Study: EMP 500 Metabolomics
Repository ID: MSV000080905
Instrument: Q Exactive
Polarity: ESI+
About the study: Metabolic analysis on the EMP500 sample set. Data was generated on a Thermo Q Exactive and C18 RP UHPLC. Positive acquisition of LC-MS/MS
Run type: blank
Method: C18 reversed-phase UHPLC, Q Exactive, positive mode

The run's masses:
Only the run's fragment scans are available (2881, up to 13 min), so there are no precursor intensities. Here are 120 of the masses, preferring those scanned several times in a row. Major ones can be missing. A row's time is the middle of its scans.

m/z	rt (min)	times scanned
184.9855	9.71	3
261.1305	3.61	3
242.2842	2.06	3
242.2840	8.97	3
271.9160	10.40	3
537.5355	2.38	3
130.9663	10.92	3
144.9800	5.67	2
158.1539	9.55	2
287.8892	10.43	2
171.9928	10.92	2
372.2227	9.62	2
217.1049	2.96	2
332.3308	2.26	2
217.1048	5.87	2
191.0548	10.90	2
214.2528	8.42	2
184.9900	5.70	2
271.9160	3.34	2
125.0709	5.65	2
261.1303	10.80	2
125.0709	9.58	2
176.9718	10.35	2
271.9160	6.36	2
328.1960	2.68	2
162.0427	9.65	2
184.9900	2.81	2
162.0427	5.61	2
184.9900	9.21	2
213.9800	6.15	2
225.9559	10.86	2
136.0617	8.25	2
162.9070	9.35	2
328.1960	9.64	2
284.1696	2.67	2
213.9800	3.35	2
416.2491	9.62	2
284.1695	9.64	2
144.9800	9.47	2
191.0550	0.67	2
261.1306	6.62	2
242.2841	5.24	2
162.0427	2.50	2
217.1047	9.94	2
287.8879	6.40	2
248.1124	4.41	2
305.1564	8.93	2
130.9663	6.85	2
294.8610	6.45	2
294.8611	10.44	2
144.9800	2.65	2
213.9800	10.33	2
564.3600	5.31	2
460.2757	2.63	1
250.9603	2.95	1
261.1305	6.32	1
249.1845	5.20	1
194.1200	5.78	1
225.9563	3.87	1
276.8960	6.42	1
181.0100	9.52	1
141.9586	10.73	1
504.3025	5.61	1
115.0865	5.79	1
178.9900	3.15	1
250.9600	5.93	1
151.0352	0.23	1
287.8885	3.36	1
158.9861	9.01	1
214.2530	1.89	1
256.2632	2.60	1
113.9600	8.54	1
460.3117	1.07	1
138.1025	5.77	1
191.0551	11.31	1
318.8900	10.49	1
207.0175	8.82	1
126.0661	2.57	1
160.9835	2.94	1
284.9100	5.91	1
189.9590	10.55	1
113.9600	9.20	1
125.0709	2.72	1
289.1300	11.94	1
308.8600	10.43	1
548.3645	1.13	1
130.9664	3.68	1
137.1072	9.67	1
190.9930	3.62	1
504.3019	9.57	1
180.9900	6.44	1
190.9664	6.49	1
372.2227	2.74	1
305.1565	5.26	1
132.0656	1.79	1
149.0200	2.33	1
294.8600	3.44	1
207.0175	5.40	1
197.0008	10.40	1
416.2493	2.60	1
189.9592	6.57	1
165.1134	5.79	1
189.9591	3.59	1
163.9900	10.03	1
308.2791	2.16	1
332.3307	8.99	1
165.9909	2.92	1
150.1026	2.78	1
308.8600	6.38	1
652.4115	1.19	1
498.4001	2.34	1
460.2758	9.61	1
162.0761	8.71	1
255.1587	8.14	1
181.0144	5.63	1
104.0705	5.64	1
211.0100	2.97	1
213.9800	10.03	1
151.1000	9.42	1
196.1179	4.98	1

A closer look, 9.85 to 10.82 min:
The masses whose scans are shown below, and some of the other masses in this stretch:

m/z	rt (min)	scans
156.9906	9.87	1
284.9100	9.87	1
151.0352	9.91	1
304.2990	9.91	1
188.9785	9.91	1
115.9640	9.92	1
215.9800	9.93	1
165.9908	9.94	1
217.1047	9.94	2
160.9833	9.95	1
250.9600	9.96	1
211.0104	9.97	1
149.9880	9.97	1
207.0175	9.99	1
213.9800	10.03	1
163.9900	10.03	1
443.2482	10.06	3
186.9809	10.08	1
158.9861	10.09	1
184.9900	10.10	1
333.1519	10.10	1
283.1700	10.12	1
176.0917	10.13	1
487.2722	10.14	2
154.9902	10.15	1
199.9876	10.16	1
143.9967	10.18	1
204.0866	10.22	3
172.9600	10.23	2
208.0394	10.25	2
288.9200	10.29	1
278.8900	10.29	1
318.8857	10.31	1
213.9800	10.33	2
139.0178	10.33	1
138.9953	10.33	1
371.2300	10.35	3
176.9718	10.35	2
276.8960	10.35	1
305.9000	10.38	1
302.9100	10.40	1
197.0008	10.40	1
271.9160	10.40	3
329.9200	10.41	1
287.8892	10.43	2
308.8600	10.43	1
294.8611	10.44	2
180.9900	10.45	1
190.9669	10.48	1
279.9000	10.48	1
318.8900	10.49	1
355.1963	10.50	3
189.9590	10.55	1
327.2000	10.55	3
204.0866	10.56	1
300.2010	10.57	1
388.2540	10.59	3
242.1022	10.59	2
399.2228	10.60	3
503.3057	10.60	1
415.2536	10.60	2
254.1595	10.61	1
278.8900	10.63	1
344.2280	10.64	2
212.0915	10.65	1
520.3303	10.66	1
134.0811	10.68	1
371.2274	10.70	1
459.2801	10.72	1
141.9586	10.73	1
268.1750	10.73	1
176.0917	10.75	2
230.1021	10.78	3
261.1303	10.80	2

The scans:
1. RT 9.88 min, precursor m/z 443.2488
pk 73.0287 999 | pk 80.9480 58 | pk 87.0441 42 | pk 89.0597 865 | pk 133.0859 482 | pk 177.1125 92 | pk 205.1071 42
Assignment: Ion C19H39O11+, likely [M+H]+ of C19H38O11; structure open.
Peak assignments:
73.0287 = C3H5O2+
87.0441 = C4H7O2+
89.0597 = C4H9O2+
177.1125 = C8H17O4+
205.1071 = C9H17O5+
Possible structures for C19H38O11 [M+H]+ (probability):
O=COCCOCCOCCOCCOCCOCCOCCOCCOCCO (in silico) 17%
O=C(O)CCOCCOCCOCCOCCOCCOCCOCCOCCO 5%
something else 78%

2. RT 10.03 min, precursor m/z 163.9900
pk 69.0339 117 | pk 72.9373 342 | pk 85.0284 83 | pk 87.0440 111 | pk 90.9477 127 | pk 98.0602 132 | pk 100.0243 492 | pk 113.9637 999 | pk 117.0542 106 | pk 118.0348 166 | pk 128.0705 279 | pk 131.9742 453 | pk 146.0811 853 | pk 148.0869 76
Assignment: Reads as inorganic or metal-containing ion. A better scan would help confirm this.

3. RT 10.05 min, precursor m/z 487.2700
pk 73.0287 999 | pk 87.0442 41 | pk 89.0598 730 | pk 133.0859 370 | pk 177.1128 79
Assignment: Candidate ion formulas, none certain: C28H39O7+ 0.61. Assuming C28H39O7+: peaks explained: 87.0442 C4H7O2+, 73.0287 C3H5O2+. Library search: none.

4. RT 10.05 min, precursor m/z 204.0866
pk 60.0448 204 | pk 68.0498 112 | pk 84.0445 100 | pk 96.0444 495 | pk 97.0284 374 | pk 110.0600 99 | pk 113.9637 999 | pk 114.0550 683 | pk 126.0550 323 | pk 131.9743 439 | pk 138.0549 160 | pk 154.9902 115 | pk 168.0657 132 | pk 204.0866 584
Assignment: Ion formula probably C8H14NO5+.
Peak assignments:
60.0448 = C2H6NO+
68.0498 = C4H6N+
84.0445 = C4H6NO+
96.0444 = C5H6NO+
97.0284 = C5H5O2+
110.0600 = C6H8NO+
114.0550 = C5H8NO2+
126.0550 = C6H8NO2+
138.0549 = C7H8NO2+
168.0657 = C8H10NO3+
204.0866 = precursor

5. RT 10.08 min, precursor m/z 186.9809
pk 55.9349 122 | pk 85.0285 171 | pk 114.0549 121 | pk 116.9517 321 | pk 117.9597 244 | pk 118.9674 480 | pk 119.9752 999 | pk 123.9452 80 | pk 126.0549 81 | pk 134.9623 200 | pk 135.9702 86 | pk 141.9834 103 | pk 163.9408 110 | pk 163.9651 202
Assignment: Reads as inorganic or metal-containing ion.

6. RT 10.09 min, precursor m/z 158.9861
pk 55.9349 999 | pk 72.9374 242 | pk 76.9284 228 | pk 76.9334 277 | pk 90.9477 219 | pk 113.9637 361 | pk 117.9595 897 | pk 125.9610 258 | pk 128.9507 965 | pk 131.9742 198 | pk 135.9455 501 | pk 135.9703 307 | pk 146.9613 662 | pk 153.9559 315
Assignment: Reads as inorganic or metal-containing ion.

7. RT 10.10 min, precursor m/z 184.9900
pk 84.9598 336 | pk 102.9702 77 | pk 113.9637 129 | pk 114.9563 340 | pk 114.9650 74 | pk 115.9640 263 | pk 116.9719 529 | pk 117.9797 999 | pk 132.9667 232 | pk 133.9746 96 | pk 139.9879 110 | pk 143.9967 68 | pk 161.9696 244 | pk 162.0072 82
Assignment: Reads as inorganic or metal-containing ion.

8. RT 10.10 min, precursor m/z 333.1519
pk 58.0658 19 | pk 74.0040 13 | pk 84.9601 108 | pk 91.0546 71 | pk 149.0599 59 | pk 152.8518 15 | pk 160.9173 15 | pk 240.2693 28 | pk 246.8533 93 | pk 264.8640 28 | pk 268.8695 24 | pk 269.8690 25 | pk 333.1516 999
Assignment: Ion formula C13H26NaO8+; adduct and structure open. Another ion of the same compound would help confirm this.

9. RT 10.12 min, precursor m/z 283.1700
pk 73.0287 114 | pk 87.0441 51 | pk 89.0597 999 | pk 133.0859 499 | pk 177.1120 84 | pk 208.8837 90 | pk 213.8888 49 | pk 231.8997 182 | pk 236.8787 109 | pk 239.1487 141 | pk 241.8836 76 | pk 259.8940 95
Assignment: Low-mass fragments fit 89.0597 C4H9O2+, 87.0441 C4H7O2+, 73.0287 C3H5O2+. No formula scored well. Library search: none.

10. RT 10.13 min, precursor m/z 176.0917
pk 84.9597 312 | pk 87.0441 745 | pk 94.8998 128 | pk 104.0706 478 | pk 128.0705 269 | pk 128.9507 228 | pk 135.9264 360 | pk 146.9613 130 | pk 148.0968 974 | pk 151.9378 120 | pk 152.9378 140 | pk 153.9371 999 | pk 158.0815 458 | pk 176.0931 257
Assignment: Ion formula probably C7H14NO4+. This spectrum alone may not be enough to confirm it.
Peak assignments:
87.0441 = C4H7O2+
104.0706 = C4H10NO2+
128.0705 = C6H10NO2+
148.0968 = C6H14NO3+
158.0815 = C7H12NO3+
176.0931 = precursor

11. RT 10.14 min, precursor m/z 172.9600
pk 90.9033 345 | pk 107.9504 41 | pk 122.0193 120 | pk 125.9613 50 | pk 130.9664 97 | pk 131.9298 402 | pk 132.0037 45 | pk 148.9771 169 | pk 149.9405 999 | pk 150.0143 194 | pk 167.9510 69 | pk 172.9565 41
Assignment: Reads as inorganic or metal-containing ion.

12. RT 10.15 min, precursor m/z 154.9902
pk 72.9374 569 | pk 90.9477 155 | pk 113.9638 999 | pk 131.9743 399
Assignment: Reads as inorganic or metal-containing ion.

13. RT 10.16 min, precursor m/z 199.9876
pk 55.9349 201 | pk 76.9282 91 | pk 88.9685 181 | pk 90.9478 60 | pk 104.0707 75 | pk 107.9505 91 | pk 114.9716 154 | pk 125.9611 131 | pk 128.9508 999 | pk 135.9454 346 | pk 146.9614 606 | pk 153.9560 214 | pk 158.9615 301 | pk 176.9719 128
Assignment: Reads as inorganic or metal-containing ion.

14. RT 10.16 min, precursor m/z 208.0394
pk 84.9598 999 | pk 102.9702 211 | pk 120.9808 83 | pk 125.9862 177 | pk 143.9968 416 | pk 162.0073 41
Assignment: Probably not a sample metabolite as such: calcium adduct ion, CaC7H10N3O2+.

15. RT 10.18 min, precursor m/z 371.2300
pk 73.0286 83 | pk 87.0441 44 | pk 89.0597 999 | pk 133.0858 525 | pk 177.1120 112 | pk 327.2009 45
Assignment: [M+H]+ of C16H34O9; best candidate, uncertain: Octaethylene glycol, OCCOCCOCCOCCOCCOCCOCCOCCO.
Peak assignments:
73.0286 = C3H5O2+
87.0441 = C4H7O2+
89.0597 = C4H9O2+
177.1120 = C8H17O4+
327.2009 = C14H31O8+
Possible structures for C16H34O9 [M+H]+ (probability):
Octaethylene glycol, OCCOCCOCCOCCOCCOCCOCCOCCO 66%
something else 34%

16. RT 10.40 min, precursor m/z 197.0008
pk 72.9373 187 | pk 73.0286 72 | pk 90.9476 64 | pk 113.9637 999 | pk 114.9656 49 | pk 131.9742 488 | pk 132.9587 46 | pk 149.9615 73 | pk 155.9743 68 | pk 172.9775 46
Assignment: Reads as inorganic or metal-containing ion.

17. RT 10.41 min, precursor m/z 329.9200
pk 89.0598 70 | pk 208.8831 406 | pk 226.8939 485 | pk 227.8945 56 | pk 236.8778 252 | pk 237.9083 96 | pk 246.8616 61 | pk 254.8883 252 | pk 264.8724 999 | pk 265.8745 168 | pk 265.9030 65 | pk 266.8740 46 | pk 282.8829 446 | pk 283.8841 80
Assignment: Reads as inorganic or metal-containing ion.

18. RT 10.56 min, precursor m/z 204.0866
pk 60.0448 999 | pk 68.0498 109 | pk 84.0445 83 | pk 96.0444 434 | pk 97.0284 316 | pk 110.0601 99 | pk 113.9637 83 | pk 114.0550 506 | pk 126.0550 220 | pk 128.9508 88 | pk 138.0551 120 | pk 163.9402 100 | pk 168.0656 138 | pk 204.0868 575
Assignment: Ion formula C8H14NO5+; adduct and structure open.
Peak assignments:
60.0448 = C2H6NO+
68.0498 = C4H6N+
84.0445 = C4H6NO+
96.0444 = C5H6NO+
97.0284 = C5H5O2+
110.0601 = C6H8NO+
114.0550 = C5H8NO2+
126.0550 = C6H8NO2+
138.0551 = C7H8NO2+
168.0656 = C8H10NO3+
204.0868 = precursor
Possible structures (probability):
CC(=O)NC1C(O)C(O)OC(CO)C1O as [M+H-H2O]+ 7%
CC(=O)NC1C(O)C2COC(O2)C1O as [M+H]+ 6%
something else 87%

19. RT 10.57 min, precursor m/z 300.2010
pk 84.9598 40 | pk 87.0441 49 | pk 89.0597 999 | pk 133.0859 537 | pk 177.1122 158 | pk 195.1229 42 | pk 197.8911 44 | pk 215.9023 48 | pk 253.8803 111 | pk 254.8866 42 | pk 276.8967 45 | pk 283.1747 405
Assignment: [M+NH4]+ of C12H26O7: Hexaethylene glycol, OCCOCCOCCOCCOCCOCCO. Class: Organooxygen compounds.
Peak assignments:
87.0441 = C4H7O2+
89.0597 = C4H9O2+ (piece *CCOCCO)
195.1229 = C8H19O5+ (piece *OCCOCCOCCOCCO)
283.1747 = C12H27O7+
Possible structures for C12H26O7 [M+NH4]+ (probability):
Hexaethylene glycol, OCCOCCOCCOCCOCCOCCO 93%
something else 7%

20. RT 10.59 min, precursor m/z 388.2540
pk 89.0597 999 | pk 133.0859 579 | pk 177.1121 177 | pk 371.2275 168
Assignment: [M+NH4]+ of C16H34O9: Octaethylene glycol, OCCOCCOCCOCCOCCOCCOCCOCCO. Class: Organooxygen compounds.
Peak assignments:
89.0597 = C4H9O2+ (piece *CCOCCO)
177.1121 = C8H17O4+ (piece *CCOCCOCCOCCO)
371.2275 = C16H35O9+
Possible structures for C16H34O9 [M+NH4]+ (probability):
Octaethylene glycol, OCCOCCOCCOCCOCCOCCOCCOCCO 91%
something else 9%

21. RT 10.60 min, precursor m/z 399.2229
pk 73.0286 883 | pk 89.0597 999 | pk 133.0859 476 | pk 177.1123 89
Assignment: Ion C17H35O10+, likely [M+H]+ of C17H34O10; structure open.
Peak assignments:
73.0286 = C3H5O2+
89.0597 = C4H9O2+
177.1123 = C8H17O4+
Possible structures for C17H34O10 [M+H]+ (probability):
O=COCCOCCOCCOCCOCCOCCOCCOCCO (in silico) 17%
O=C(O)CCOCCOCCOCCOCCOCCOCCOCCO 15%
something else 68%

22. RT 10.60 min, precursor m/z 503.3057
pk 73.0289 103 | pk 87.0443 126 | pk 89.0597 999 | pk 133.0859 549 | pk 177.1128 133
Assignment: [M+H]+ of undecaethylene glycol (C22H46O12); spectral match. C(O)COCCOCCOCCOCCOCCOCCOCCOCCOCCOCCO. Belongs to Organic oxygen compounds > Organooxygen compounds.
Peak assignments:
87.0443 = C4H7O2+
89.0597 = C4H9O2+ (piece *CCOCCO)
177.1128 = C8H17O4+ (piece *CCOCCOCCOCCO)

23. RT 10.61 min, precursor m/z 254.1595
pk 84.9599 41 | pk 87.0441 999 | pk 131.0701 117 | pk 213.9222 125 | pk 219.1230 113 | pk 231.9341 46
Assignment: Ion C10H24NO6+, likely [M+NH4]+ of C10H20O6; structure open.
Peak assignments:
87.0441 = C4H7O2+
131.0701 = C6H11O3+
219.1230 = C10H19O5+
Possible structures for C10H20O6 [M+NH4]+ (probability):
O=CCOCCOCCOCCOCCO 15%
2-[2-[2-(2-hydroxyethoxy)ethoxy]ethoxy]ethyl acetate, CC(=O)OCCOCCOCCOCCO (in silico) 3%
something else 82%

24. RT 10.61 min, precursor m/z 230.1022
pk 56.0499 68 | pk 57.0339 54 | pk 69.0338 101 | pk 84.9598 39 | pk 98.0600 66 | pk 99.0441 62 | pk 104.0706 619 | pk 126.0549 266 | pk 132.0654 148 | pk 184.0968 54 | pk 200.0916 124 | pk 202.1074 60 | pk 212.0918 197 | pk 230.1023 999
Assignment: Ion formula C10H16NO5+; adduct and structure open.
Peak assignments:
56.0499 = C3H6N+
57.0339 = C3H5O+
69.0338 = C4H5O+
98.0600 = C5H8NO+
99.0441 = C5H7O2+
104.0706 = C4H10NO2+
126.0549 = C6H8NO2+
132.0654 = C5H10NO3+
184.0968 = C9H14NO3+
200.0916 = C9H14NO4+
202.1074 = C9H16NO4+
212.0918 = C10H14NO4+
230.1023 = precursor

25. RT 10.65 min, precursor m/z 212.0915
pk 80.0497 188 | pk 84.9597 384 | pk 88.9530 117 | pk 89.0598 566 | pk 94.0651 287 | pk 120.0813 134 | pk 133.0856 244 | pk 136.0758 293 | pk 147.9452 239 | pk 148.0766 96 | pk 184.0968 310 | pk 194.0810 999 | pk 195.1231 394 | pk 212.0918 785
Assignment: Ion formula C10H14NO4+; adduct and structure open.
Peak assignments:
80.0497 = C5H6N+
89.0598 = C4H9O2+
94.0651 = C6H8N+
120.0813 = C8H10N+
136.0758 = C8H10NO+
148.0766 = C9H10NO+
184.0968 = C9H14NO3+
194.0810 = C10H12NO3+
212.0918 = precursor
Possible structures for C10H13NO4 [M+H]+ (probability):
4-[2-formyl-5-(hydroxymethyl)pyrrol-1-yl]butanoic acid, O=Cc1ccc(CO)n1CCCC(=O)O 11%
Makomotine D, COC(=O)C(C)n1c(C=O)ccc1CO 5%
2-(hydroxymethyl)-5-pyridin-4-yloxolane-3,4-diol, OCC1OC(c2ccncc2)C(O)C1O 4%
2-[2-formyl-5-(hydroxymethyl)pyrrol-1-yl]butanoic acid, CCC(C(=O)O)n1c(C=O)ccc1CO 3%
something else 77%

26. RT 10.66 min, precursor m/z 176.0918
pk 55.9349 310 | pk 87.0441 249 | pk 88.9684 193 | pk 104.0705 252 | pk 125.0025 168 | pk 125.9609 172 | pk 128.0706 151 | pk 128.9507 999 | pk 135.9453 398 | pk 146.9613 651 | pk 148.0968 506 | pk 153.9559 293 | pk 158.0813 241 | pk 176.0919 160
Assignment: Ion formula probably C7H14NO4+. Much of the strong signal is not assigned to this ion.

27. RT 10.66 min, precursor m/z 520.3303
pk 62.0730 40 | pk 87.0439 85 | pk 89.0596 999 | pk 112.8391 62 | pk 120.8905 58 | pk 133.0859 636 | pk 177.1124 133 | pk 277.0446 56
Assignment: [M+NH4]+ of C22H46O12: undecaethylene glycol, OCCOCCOCCOCCOCCOCCOCCOCCOCCOCCOCCO. Class: Organooxygen compounds.
Peak assignments:
87.0439 = C4H7O2+
89.0596 = C4H9O2+ (piece *CCOCCO)
177.1124 = C8H17O4+ (piece *CCOCCOCCOCCO)
Possible structures for C22H46O12 [M+NH4]+ (probability):
undecaethylene glycol, OCCOCCOCCOCCOCCOCCOCCOCCOCCOCCOCCO 95%
something else 5%

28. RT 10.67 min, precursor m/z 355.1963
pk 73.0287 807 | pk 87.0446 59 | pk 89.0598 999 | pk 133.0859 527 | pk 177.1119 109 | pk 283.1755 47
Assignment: Ion C15H31O9+, likely [M+H]+ of C15H30O9; structure open. Class: Carboxylic acids and derivatives.
Peak assignments:
73.0287 = C3H5O2+
87.0446 = C4H7O2+
89.0598 = C4H9O2+
177.1119 = C8H17O4+
283.1755 = C12H27O7+
Possible structures for C15H30O9 [M+H]+ (probability):
O=COCCOCCOCCOCCOCCOCCOCCO (in silico) 22%
something else 78%

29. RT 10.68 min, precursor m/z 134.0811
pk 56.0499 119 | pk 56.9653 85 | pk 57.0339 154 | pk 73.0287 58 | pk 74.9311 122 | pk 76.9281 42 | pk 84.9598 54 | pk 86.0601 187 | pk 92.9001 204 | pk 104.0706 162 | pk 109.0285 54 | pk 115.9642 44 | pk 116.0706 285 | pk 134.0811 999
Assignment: Ion formula C5H12NO3+; adduct and structure open.
Peak assignments:
56.0499 = C3H6N+
57.0339 = C3H5O+
73.0287 = C3H5O2+
86.0601 = C4H8NO+
104.0706 = C4H10NO2+
116.0706 = C5H10NO2+
134.0811 = precursor
Possible structures for C5H11NO3 [M+H]+ (probability):
2,4-bis(hydroxymethyl)azetidin-3-ol, OCC1NC(CO)C1O 15%
something else 85%

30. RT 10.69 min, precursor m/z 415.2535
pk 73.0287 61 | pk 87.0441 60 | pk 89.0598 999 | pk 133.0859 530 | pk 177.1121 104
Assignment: Formula C18H38O10, ion [M+H]+. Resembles Nonaethylene glycol (C(COCCOCCOCCOCCOCCO)OCCOCCOCCO) but not peak for peak; possibly an isomer. Belongs to Organooxygen compounds.
Peak assignments:
87.0441 = C4H7O2+
89.0598 = C4H9O2+
177.1121 = C8H17O4+

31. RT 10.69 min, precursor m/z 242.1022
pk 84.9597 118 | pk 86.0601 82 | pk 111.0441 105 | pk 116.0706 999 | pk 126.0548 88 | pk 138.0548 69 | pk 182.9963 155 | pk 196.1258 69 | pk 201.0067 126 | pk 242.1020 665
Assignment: Ion formula probably C11H16NO5+.
Peak assignments:
86.0601 = C4H8NO+
111.0441 = C6H7O2+
116.0706 = C5H10NO2+
126.0548 = C6H8NO2+
138.0548 = C7H8NO2+
242.1020 = precursor

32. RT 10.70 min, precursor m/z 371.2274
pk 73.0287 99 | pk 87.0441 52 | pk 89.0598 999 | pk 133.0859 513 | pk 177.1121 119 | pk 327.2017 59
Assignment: Octaethylene glycol, OCCOCCOCCOCCOCCOCCOCCOCCO or a close isomer (C16H34O9, [M+H]+). Class: Organooxygen compounds.
Peak assignments:
73.0287 = C3H5O2+
87.0441 = C4H7O2+
89.0598 = C4H9O2+
177.1121 = C8H17O4+
327.2017 = C14H31O8+
Possible structures for C16H34O9 [M+H]+ (probability):
Octaethylene glycol, OCCOCCOCCOCCOCCOCCOCCOCCO 46%
something else 54%

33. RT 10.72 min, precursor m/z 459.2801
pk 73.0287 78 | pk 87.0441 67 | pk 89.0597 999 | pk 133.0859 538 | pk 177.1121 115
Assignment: [M+H]+ of C20H42O11: decaethylene glycol, OCCOCCOCCOCCOCCOCCOCCOCCOCCOCCO. Class: Organooxygen compounds.
Peak assignments:
73.0287 = C3H5O2+
87.0441 = C4H7O2+
89.0597 = C4H9O2+ (piece *CCOCCO)
177.1121 = C8H17O4+ (piece *CCOCCOCCOCCO)
Possible structures for C20H42O11 [M+H]+ (probability):
decaethylene glycol, OCCOCCOCCOCCOCCOCCOCCOCCOCCOCCO 92%
something else 8%

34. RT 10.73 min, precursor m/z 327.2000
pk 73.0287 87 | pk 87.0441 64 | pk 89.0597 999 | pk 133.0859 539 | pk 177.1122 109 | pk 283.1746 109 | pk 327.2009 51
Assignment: [M+H]+ of C14H30O8: heptaethylene glycol, OCCOCCOCCOCCOCCOCCOCCO. Class: Organooxygen compounds.
Peak assignments:
73.0287 = C3H5O2+
87.0441 = C4H7O2+
89.0597 = C4H9O2+ (piece *CCOCCO)
177.1122 = C8H17O4+ (piece *CCOCCOCCOCCO)
283.1746 = C12H27O7+
327.2009 = precursor
Possible structures for C14H30O8 [M+H]+ (probability):
heptaethylene glycol, OCCOCCOCCOCCOCCOCCOCCO 99%
something else 1%

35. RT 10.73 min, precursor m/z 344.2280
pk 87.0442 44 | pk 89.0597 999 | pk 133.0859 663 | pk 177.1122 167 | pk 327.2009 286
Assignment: [M+NH4]+ of C14H30O8: heptaethylene glycol, OCCOCCOCCOCCOCCOCCOCCO. Class: Organooxygen compounds.
Peak assignments:
87.0442 = C4H7O2+
89.0597 = C4H9O2+ (piece *CCOCCO)
177.1122 = C8H17O4+ (piece *CCOCCOCCOCCO)
327.2009 = C14H31O8+
Possible structures for C14H30O8 [M+NH4]+ (probability):
heptaethylene glycol, OCCOCCOCCOCCOCCOCCOCCO 96%
something else 4%

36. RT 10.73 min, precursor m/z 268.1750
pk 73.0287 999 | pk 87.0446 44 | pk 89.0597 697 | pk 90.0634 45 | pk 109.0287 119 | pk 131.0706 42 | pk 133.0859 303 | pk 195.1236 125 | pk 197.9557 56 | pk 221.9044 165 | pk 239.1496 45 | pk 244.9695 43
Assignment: Ion C11H26NO6+, likely [M+NH4]+ of C11H22O6; structure open.
Peak assignments:
73.0287 = C3H5O2+
87.0446 = C4H7O2+
89.0597 = C4H9O2+
109.0287 = C6H5O2+
131.0706 = C6H11O3+
195.1236 = C8H19O5+
239.1496 = C10H23O6+
Possible structures for C11H22O6 [M+NH4]+ (probability):
CCOCCOCCOCCOCCOC=O (in silico) 10%
3-[2-[2-[2-(2-hydroxyethoxy)ethoxy]ethoxy]ethoxy]propanal, O=CCCOCCOCCOCCOCCO 9%
2-[2-[2-[2-(oxiran-2-ylmethoxy)ethoxy]ethoxy]ethoxy]ethanol, OCCOCCOCCOCCOCC1CO1 4%
something else 77%

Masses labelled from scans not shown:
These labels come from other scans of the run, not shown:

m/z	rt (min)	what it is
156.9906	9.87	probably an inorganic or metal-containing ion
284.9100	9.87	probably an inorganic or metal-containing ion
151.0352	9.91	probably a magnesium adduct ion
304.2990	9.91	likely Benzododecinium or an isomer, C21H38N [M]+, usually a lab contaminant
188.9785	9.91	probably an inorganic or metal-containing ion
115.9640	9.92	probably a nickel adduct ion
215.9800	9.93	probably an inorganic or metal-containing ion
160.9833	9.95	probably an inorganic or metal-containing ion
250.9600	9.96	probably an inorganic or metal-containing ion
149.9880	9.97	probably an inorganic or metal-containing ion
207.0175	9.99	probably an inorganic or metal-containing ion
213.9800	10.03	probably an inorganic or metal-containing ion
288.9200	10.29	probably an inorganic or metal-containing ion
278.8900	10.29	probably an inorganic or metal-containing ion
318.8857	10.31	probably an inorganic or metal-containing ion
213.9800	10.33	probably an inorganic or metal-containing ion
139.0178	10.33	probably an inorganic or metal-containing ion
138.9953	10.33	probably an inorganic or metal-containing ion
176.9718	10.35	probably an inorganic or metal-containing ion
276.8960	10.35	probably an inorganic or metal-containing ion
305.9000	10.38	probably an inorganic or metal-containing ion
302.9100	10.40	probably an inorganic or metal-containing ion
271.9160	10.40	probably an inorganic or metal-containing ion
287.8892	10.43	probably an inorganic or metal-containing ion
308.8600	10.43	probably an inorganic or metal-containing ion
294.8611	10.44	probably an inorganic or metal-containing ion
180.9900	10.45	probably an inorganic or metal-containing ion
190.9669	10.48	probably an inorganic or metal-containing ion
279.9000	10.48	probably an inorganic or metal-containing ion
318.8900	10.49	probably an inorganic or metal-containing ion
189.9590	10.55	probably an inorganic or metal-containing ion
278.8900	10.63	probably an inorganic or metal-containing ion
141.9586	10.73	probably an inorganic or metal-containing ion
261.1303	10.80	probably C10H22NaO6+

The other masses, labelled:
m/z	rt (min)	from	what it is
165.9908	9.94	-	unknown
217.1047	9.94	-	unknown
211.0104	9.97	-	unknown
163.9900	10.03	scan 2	probably an inorganic or metal-containing ion
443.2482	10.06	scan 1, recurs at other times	probably C19H38O11 [M+H]+ (perhaps background, or a peak's tail)
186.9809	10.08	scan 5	probably an inorganic or metal-containing ion
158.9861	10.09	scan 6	probably an inorganic or metal-containing ion
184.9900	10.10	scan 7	probably an inorganic or metal-containing ion
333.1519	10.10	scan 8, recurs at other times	probably C13H26NaO8+ (perhaps background, or a peak's tail)
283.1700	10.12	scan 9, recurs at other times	unknown (perhaps background, or a peak's tail)
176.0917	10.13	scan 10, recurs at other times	tentatively C7H14NO4+ (perhaps background, or a peak's tail)
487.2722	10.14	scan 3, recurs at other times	unknown (perhaps background, or a peak's tail)
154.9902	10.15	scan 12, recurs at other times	probably an inorganic or metal-containing ion (perhaps background, or a peak's tail)
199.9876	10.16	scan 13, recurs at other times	probably an inorganic or metal-containing ion (perhaps background, or a peak's tail)
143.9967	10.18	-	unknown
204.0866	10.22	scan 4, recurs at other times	tentatively C8H14NO5+ (perhaps background, or a peak's tail)
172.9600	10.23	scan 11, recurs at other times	probably an inorganic or metal-containing ion (perhaps background, or a peak's tail)
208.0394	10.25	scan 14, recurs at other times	probably a calcium adduct ion (perhaps background, or a peak's tail)
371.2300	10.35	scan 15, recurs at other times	tentatively Octaethylene glycol, C16H34O9 [M+H]+, usually a lab contaminant (perhaps background, or a peak's tail)
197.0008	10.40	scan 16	probably an inorganic or metal-containing ion
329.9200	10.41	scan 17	probably an inorganic or metal-containing ion
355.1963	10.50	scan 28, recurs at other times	probably C15H30O9 [M+H]+ (perhaps background, or a peak's tail)
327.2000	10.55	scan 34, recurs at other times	heptaethylene glycol, C14H30O8 [M+H]+, usually a lab contaminant (perhaps background, or a peak's tail)
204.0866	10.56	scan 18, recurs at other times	C8H14NO5+ (perhaps background, or a peak's tail)
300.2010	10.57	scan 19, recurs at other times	Hexaethylene glycol, C12H26O7 [M+NH4]+, usually a lab contaminant (perhaps background, or a peak's tail)
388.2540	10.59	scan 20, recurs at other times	Octaethylene glycol, C16H34O9 [M+NH4]+, usually a lab contaminant (perhaps background, or a peak's tail)
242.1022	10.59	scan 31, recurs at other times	tentatively C11H16NO5+ (perhaps background, or a peak's tail)
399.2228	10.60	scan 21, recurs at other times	probably C17H34O10 [M+H]+ (perhaps background, or a peak's tail)
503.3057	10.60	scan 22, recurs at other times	putatively undecaethylene glycol, C22H46O12 [M+H]+, usually a lab contaminant (perhaps background, or a peak's tail)
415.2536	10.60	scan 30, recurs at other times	tentatively Nonaethylene glycol or an isomer, C18H38O10 [M+H]+, usually a lab contaminant (perhaps background, or a peak's tail)
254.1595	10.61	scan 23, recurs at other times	probably C10H20O6 [M+NH4]+ (perhaps background, or a peak's tail)
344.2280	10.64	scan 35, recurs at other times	heptaethylene glycol, C14H30O8 [M+NH4]+, usually a lab contaminant (perhaps background, or a peak's tail)
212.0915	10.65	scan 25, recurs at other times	C10H14NO4+ (perhaps background, or a peak's tail)
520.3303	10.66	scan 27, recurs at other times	undecaethylene glycol, C22H46O12 [M+NH4]+, usually a lab contaminant (perhaps background, or a peak's tail)
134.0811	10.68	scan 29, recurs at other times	C5H12NO3+ (perhaps background, or a peak's tail)
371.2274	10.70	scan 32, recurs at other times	Octaethylene glycol or an isomer, C16H34O9 [M+H]+, usually a lab contaminant (perhaps background, or a peak's tail)
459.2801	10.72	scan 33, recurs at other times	decaethylene glycol, C20H42O11 [M+H]+, usually a lab contaminant (perhaps background, or a peak's tail)
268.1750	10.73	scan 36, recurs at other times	probably C11H22O6 [M+NH4]+ (perhaps background, or a peak's tail)
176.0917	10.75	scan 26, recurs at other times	tentatively C7H14NO4+ (the spectrum may be mixed) (perhaps background, or a peak's tail)
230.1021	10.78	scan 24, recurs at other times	C10H16NO5+ (perhaps background, or a peak's tail)